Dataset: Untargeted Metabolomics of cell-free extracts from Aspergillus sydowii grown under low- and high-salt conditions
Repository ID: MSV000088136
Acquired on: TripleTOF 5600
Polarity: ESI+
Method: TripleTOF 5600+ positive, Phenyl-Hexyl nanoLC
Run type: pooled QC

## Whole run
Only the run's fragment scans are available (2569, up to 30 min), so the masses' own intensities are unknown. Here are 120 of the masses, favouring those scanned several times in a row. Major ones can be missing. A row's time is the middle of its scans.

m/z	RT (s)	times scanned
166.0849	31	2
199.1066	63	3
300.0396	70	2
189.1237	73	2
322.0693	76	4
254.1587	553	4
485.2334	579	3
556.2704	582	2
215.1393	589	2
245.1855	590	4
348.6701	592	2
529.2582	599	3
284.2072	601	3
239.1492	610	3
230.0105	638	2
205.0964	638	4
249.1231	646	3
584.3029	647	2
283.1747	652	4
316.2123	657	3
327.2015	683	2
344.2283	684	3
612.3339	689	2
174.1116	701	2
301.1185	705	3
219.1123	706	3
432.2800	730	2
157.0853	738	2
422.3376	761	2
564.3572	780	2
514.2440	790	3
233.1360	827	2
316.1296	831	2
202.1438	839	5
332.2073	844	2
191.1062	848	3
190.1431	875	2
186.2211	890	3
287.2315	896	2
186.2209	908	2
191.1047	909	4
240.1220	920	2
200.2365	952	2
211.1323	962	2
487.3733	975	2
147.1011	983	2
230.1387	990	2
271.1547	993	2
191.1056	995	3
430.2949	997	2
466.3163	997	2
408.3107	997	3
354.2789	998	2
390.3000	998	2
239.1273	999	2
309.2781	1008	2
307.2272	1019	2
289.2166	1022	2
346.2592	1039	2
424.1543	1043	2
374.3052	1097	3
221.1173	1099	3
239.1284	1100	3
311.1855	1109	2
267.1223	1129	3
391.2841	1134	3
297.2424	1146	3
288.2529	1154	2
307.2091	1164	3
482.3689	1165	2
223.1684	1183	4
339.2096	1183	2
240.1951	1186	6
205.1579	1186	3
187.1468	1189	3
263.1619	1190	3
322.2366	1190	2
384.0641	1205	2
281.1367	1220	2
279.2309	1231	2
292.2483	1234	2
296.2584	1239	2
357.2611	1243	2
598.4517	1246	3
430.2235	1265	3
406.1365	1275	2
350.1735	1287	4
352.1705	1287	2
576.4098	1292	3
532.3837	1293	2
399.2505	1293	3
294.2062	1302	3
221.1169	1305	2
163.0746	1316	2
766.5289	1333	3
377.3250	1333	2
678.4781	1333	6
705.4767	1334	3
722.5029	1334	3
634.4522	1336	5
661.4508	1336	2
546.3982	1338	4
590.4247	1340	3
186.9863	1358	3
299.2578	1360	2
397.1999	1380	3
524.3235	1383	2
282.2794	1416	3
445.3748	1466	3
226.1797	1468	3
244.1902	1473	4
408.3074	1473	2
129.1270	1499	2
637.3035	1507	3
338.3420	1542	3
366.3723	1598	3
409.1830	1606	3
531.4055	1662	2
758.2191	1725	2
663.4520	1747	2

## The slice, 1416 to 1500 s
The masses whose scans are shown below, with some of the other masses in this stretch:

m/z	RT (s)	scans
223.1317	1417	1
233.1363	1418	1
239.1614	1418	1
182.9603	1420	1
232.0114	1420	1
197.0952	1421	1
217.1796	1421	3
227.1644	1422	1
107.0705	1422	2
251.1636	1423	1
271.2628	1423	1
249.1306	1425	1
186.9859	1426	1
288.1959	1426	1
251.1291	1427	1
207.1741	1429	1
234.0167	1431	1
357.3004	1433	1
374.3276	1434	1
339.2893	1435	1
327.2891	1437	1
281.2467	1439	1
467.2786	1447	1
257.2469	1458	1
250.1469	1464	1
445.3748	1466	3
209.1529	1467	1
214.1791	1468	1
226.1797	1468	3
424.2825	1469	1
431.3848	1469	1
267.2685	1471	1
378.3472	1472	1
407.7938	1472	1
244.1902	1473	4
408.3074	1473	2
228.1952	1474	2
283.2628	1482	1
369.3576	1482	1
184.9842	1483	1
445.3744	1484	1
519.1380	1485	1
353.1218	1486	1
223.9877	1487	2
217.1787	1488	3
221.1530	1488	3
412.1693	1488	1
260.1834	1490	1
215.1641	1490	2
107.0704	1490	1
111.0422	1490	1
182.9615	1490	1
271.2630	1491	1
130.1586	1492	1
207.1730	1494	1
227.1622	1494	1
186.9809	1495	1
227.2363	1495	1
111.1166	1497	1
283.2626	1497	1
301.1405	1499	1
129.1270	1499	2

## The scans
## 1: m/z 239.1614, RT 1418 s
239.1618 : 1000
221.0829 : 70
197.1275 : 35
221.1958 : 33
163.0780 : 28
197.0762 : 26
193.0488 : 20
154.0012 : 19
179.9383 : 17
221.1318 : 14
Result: Tentative composition C12H24NaO3+. The call may need more than this one scan.

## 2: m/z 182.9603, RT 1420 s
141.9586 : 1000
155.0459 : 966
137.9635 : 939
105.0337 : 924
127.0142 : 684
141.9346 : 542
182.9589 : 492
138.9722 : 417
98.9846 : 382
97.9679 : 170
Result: Neutral losses: CO2 to 138.9722.

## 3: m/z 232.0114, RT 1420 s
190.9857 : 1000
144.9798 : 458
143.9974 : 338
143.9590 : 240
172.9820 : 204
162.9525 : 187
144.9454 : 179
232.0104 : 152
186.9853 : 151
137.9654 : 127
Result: Likely inorganic or metal-containing ion. Confidence 0.80.

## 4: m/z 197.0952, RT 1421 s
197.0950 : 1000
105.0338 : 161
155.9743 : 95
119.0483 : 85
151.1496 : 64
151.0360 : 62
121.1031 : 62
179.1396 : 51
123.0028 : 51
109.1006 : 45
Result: Ion C14H13O+, likely [M+H]+ of C14H12O; structure open.

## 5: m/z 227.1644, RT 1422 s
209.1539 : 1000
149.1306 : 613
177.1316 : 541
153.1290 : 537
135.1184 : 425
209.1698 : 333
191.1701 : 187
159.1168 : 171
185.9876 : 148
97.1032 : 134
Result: Neutral losses: H2O to 209.1539. Low-mass fragments fit 153.1290 C10H17O+, 135.1184 C10H15+.

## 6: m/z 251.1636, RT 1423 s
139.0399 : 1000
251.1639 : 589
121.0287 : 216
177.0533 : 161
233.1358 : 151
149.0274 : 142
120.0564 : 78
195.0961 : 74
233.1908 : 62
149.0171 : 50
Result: Ion C15H23O3+, likely [M+H]+ of C15H22O3; structure open. Confidence 0.97.
Peak formulas, by exact mass: m/z 121.0287 C7H5O2+; m/z 139.0399 C7H7O3+; m/z 251.1639 C15H23O3+ precursor

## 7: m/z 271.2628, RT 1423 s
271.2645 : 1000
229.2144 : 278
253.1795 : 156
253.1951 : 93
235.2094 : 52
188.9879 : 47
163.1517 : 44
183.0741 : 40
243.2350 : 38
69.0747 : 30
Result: Ion C17H35O2+, likely [M+H]+ of C17H34O2; structure open.

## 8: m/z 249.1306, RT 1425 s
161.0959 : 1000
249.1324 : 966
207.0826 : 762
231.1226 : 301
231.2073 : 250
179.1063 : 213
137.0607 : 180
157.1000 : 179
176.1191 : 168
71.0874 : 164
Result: Neutral losses: H2O to 231.1226. Candidate ion formulas, none certain: C15H21OS+ 0.42.

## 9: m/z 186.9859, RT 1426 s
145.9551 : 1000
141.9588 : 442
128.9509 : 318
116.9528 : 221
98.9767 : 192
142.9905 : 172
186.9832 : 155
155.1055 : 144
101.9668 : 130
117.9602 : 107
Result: Likely inorganic or metal-containing ion. Confidence 0.80.

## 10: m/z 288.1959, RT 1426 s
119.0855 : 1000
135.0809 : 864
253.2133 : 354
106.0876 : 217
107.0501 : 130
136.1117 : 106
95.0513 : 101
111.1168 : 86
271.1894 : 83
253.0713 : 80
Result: Ion formula C18H26NO2+; adduct and structure open. Confidence 1.00.
Peak formulas, by exact mass: m/z 107.0501 C7H7O+; m/z 111.1168 C8H15+; m/z 119.0855 C9H11+; m/z 135.0809 C9H11O+

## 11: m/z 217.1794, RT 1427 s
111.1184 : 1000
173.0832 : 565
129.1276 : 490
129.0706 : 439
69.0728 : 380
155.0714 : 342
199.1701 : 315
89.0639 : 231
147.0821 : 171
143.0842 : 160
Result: Neutral losses: H2O to 199.1701. Low-mass fragments fit 111.1184 C8H15+.

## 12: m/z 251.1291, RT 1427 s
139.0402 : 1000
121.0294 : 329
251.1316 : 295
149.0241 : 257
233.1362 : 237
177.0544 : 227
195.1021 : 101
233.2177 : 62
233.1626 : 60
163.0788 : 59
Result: Ion C14H19O4+, likely [M+H]+ of C14H18O4; structure open. Confidence 0.90.
Peak formulas, by exact mass: m/z 121.0294 C7H5O2+; m/z 139.0402 C7H7O3+; m/z 149.0241 C8H5O3+; m/z 177.0544 C10H9O3+; m/z 195.1021 C11H15O3+

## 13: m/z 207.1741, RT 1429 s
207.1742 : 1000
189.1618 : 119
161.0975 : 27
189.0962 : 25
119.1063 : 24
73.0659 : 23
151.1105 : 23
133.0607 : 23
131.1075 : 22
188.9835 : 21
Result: Tentative composition C14H23O+.

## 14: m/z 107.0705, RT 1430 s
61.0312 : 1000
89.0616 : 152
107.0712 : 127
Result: Ion C4H11O3+, likely [M+H]+ of C4H10O3; structure open. Some main peaks are unassigned, so the spectrum may be mixed.

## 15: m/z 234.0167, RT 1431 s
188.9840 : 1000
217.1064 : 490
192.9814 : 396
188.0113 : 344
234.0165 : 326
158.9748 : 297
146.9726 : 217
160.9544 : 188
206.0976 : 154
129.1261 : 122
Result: Likely inorganic or metal-containing ion. Confidence 0.80.

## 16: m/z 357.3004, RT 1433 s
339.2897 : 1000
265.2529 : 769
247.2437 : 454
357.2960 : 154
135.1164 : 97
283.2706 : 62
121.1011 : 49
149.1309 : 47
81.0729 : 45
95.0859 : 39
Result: [M+H]+ of MG 18:1, C21H40O4. Confidence 0.92.
Peak formulas, by exact mass: m/z 121.1011 C9H13+; m/z 135.1164 C10H15+; m/z 247.2437 C18H31+; m/z 265.2529 C18H33O+; m/z 339.2897 C21H39O3+

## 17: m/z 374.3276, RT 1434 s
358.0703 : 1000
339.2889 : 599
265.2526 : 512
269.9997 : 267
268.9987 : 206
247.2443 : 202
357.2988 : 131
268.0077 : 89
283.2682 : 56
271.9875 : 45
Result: Elutes with scan 16, and the two masses fit one molecule, C21H40O4, as [M+H]+ there and [M+NH4]+ here. That would make the ion C21H44NO4+.

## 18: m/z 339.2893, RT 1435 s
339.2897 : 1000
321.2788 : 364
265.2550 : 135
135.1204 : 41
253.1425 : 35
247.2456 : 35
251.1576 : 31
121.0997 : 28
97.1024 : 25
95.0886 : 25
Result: Comes out with scan 16, and the two masses fit one molecule, C21H40O4, as [M+H]+ there and [M+H-H2O]+ here. That would make the ion C21H39O3+.
Peak formulas, by exact mass: m/z 97.1024 C7H13+; m/z 265.2550 C18H33O+; m/z 321.2788 C21H37O2+; m/z 339.2897 C21H39O3+ precursor

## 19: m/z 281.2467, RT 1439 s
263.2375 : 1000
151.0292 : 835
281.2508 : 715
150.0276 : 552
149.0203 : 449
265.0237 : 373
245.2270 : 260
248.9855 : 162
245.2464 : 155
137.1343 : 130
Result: Tentative composition C18H33O2+.

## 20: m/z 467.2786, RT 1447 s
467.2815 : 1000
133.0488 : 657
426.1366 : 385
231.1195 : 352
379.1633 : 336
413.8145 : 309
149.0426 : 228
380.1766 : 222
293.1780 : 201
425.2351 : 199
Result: Neutral losses: C3H6 to 425.2351.

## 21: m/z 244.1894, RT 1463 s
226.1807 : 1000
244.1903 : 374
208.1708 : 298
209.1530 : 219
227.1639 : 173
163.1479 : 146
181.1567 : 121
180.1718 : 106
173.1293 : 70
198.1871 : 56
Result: Ion formula C13H26NO3+; adduct and structure open. Confidence 0.99.
Peak formulas, by exact mass: m/z 163.1479 C12H19+; m/z 198.1871 C12H24NO+; m/z 208.1708 C13H22NO+; m/z 209.1530 C13H21O2+; m/z 226.1807 C13H24NO2+; m/z 227.1639 C13H23O3+; m/z 244.1903 C13H26NO3+ precursor

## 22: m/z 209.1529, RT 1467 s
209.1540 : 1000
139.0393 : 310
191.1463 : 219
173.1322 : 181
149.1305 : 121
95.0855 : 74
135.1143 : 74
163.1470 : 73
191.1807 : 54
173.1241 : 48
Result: Ion formula C13H21O2+; adduct and structure open. Another ion of the same compound would help confirm this.

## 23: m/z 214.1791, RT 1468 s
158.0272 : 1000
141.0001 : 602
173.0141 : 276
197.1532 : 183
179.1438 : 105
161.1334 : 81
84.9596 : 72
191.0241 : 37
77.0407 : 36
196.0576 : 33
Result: Tentative composition C12H24NO2+. The call may need more than this one scan. Some main peaks are unassigned, so the spectrum may be mixed.

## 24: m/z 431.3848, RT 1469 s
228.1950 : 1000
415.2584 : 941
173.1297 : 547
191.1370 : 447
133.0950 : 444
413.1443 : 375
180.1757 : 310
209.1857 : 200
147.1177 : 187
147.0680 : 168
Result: Low-mass fragments fit 147.1177 C11H15+.

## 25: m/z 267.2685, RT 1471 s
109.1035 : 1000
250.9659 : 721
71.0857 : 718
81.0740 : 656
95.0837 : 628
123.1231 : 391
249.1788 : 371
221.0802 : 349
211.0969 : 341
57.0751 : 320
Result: Low-mass fragments fit 71.0857 C5H11+.

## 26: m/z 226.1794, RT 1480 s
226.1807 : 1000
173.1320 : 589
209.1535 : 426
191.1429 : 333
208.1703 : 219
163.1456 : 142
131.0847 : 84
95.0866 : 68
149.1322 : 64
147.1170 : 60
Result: Ion formula C13H24NO2+; adduct and structure open. Confidence 0.92.
Peak formulas, by exact mass: m/z 95.0866 C7H11+; m/z 131.0847 C10H11+; m/z 147.1170 C11H15+; m/z 149.1322 C11H17+; m/z 173.1320 C13H17+; m/z 191.1429 C13H19O+; m/z 208.1703 C13H22NO+; m/z 209.1535 C13H21O2+; m/z 226.1807 C13H24NO2+ precursor

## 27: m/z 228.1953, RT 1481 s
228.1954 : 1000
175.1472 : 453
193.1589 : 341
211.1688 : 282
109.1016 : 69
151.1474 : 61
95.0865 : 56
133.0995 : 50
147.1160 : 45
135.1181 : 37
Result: Ion formula C13H26NO2+; adduct and structure open. Confidence 1.00.
Peak formulas, by exact mass: m/z 95.0865 C7H11+; m/z 109.1016 C8H13+; m/z 135.1181 C10H15+; m/z 147.1160 C11H15+; m/z 151.1474 C11H19+; m/z 175.1472 C13H19+; m/z 193.1589 C13H21O+; m/z 211.1688 C13H23O2+; m/z 228.1954 C13H26NO2+ precursor

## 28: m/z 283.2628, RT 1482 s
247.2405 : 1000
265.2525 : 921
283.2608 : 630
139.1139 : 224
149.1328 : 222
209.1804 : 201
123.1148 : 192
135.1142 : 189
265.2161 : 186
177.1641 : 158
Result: Ion formula C18H35O2+; adduct and structure open. Confidence 1.00.
Peak formulas, by exact mass: m/z 149.1328 C11H17+; m/z 247.2405 C18H31+; m/z 265.2525 C18H33O+; m/z 283.2608 C18H35O2+ precursor

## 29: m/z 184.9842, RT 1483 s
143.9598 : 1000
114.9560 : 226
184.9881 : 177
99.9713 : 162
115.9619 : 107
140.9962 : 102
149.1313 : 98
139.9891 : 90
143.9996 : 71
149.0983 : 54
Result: Likely inorganic or metal-containing ion. Confidence 0.80.

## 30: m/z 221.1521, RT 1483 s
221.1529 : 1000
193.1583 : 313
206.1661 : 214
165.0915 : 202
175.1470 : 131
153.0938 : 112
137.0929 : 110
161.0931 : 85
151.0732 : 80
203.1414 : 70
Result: Ion formula C14H21O2+; adduct and structure open. This scan alone may not settle the call.

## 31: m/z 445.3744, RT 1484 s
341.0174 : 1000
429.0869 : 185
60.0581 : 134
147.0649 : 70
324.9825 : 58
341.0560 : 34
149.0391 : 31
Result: Likely siloxane background ion. Confidence 0.95.

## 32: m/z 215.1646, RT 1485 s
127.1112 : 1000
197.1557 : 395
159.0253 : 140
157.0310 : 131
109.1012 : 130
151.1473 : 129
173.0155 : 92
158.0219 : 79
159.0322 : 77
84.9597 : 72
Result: Ion C12H23O3+, likely [M+H]+ of C12H22O3; structure open. Confidence 0.83.
Chance of each structure for C12H22O3 [M+H]+: (3-methyloxiran-2-yl)methyl octanoate, CCCCCCCC(=O)OCC1OC1C, p=0.14; 9-keto lauric acid, CCCC(=O)CCCCCCCC(=O)O, p=0.04; (2,4,4-trimethyloxolan-2-yl)methyl 2-methylpropanoate, CC(C)C(=O)OCC1(C)CC(C)(C)CO1, p=0.03; none of these, p=0.79
Peak formulas, by exact mass: m/z 109.1012 C8H13+; m/z 127.1112 C8H15O+; m/z 151.1473 C11H19+; m/z 197.1557 C12H21O2+

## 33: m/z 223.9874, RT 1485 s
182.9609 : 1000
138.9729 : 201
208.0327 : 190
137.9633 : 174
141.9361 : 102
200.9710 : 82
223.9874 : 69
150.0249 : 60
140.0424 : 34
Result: Likely inorganic or metal-containing ion. Confidence 0.80.

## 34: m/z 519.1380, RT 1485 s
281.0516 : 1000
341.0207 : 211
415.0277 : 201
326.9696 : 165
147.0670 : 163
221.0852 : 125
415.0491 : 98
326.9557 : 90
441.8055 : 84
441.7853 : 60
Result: Likely siloxane background ion. Confidence 0.95.

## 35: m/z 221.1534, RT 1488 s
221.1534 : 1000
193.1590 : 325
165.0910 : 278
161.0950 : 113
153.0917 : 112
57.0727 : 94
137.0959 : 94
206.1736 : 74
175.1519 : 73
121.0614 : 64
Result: Ion C14H21O2+, likely [M+H]+ of C14H20O2; structure open. Confidence 0.85.
Chance of each structure for C14H20O2 [M+H]+: 2,6-Di-tert-butyl-1,4-benzoquinone, CC(C)(C)C1=CC(=O)C=C(C(C)(C)C)C1=O, p=0.08; CC(C)(C)C1=CC(=O)C(C(C)(C)C)=CC1=O, p=0.04; none of these, p=0.88
Peak formulas, by exact mass: m/z 137.0959 C9H13O+; m/z 153.0917 C9H13O2+; m/z 161.0950 C11H13O+; m/z 165.0910 C10H13O2+; m/z 193.1590 C13H21O+; m/z 221.1534 C14H21O2+ precursor

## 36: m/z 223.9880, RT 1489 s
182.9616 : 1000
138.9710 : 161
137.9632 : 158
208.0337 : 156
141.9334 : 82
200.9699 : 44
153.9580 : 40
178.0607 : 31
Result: Likely inorganic or metal-containing ion. Confidence 0.80.

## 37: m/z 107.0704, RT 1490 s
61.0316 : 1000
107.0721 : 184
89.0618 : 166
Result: Ion C4H11O3+, likely [M+H]+ of C4H10O3; structure open. Some main peaks are unassigned, so the spectrum may be mixed.

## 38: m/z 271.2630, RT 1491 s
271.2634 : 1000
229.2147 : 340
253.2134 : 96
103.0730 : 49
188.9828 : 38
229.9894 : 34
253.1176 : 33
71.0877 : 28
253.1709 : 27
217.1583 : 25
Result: Ion C17H35O2+, likely [M+H]+ of C17H34O2; structure open. Confidence 0.80.
Chance of each structure for C17H34O2 [M+H]+: Isopropyl myristate, CCCCCCCCCCCCCC(=O)OC(C)C, p=0.46; Propyl tetradecanoate, CCCCCCCCCCCCCC(=O)OCCC, p=0.06; none of these, p=0.48
Peak formulas, by exact mass: m/z 229.2147 C14H29O2+; m/z 271.2634 C17H35O2+ precursor

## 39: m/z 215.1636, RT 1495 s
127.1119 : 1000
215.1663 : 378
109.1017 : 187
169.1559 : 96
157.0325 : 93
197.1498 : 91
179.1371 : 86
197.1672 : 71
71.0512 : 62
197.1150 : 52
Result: Ion C12H23O3+, likely [M+H]+ of C12H22O3; structure open. This scan alone may not settle the call. Confidence 0.78.
Chance of each structure for C12H22O3 [M+H]+: (3-methyloxiran-2-yl)methyl octanoate, CCCCCCCC(=O)OCC1OC1C, p=0.10; 9-keto lauric acid, CCCC(=O)CCCCCCCC(=O)O, p=0.03; none of these, p=0.87
Peak formulas, by exact mass: m/z 109.1017 C8H13+; m/z 127.1119 C8H15O+; m/z 215.1663 C12H23O3+ precursor

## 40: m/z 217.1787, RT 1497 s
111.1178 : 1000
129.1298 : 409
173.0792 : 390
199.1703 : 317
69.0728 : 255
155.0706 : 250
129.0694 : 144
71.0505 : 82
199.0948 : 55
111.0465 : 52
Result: Ion C12H25O3+, likely [M+H]+ of C12H24O3; structure open.

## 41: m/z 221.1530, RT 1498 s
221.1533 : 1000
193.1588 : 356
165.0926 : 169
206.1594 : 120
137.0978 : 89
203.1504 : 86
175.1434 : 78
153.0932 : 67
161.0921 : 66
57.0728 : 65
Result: Ion C14H21O2+, likely [M+H]+ of C14H20O2; structure open. Confidence 0.82.
Peak formulas, by exact mass: m/z 137.0978 C9H13O+; m/z 165.0926 C10H13O2+; m/z 193.1588 C13H21O+; m/z 221.1533 C14H21O2+ precursor

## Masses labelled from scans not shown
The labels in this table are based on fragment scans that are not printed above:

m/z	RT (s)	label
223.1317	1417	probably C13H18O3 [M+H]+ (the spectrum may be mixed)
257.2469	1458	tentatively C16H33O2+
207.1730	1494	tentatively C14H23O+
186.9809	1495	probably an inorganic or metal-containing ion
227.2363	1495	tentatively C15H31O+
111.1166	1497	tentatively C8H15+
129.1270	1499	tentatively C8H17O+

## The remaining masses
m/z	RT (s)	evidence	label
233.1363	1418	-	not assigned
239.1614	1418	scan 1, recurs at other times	tentatively C12H24NaO3+ (perhaps background, or a peak's tail)
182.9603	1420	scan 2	not assigned
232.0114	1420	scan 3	probably an inorganic or metal-containing ion
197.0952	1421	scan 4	probably C14H12O [M+H]+
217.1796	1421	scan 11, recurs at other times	not assigned (perhaps background, or a peak's tail)
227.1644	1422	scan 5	not assigned
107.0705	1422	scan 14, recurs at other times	probably C4H10O3 [M+H]+ (the spectrum may be mixed) (perhaps background, or a peak's tail)
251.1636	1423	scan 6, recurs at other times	probably C15H22O3 [M+H]+ (perhaps background, or a peak's tail)
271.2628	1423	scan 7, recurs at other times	probably C17H34O2 [M+H]+ (perhaps background, or a peak's tail)
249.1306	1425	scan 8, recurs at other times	not assigned (perhaps background, or a peak's tail)
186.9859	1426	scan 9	probably an inorganic or metal-containing ion
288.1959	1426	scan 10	C18H26NO2+
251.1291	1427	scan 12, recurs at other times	probably C14H18O4 [M+H]+ (perhaps background, or a peak's tail)
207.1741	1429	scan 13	tentatively C14H23O+
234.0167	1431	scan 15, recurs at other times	probably an inorganic or metal-containing ion (perhaps background, or a peak's tail)
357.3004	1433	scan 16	MG 18:1, C21H40O4 [M+H]+
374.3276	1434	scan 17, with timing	probably [M+NH4]+ of the molecule that gives 357.3004 (MG 18:1)
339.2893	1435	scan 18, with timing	probably [M+H-H2O]+ of the molecule that gives 357.3004 (MG 18:1)
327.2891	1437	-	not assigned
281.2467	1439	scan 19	tentatively C18H33O2+
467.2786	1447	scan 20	not assigned
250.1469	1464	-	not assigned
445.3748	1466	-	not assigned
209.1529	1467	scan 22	probably C13H21O2+
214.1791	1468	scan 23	tentatively C12H24NO2+ (the spectrum may be mixed)
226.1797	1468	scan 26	C13H24NO2+
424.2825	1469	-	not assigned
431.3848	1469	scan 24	not assigned
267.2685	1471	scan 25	not assigned
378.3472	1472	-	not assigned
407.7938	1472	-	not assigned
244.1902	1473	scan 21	C13H26NO3+
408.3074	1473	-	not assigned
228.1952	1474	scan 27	C13H26NO2+
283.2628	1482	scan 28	C18H35O2+
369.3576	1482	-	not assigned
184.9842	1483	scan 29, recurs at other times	probably an inorganic or metal-containing ion (perhaps background, or a peak's tail)
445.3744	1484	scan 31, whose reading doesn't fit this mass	not assigned
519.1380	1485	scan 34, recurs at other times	probably a siloxane background ion (perhaps background, or a peak's tail)
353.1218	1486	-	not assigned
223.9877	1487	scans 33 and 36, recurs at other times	probably an inorganic or metal-containing ion (perhaps background, or a peak's tail)
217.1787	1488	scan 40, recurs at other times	probably C12H24O3 [M+H]+ (perhaps background, or a peak's tail)
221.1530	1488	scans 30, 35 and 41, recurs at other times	probably C14H20O2 [M+H]+ (perhaps background, or a peak's tail)
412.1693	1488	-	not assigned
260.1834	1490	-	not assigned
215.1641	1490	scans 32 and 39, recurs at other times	probably C12H22O3 [M+H]+ (perhaps background, or a peak's tail)
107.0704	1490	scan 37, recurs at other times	probably C4H10O3 [M+H]+ (the spectrum may be mixed) (perhaps background, or a peak's tail)
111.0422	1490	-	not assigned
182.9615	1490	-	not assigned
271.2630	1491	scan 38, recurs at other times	probably C17H34O2 [M+H]+ (perhaps background, or a peak's tail)
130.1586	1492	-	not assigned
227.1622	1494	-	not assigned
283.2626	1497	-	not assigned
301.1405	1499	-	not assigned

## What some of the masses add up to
- At 1433 s, 3 masses probably come from one molecule, MG 18:1 (C21H40O4): 357.3004 [M+H]+, 374.3276 [M+NH4]+ and 339.2893 [M+H-H2O]+.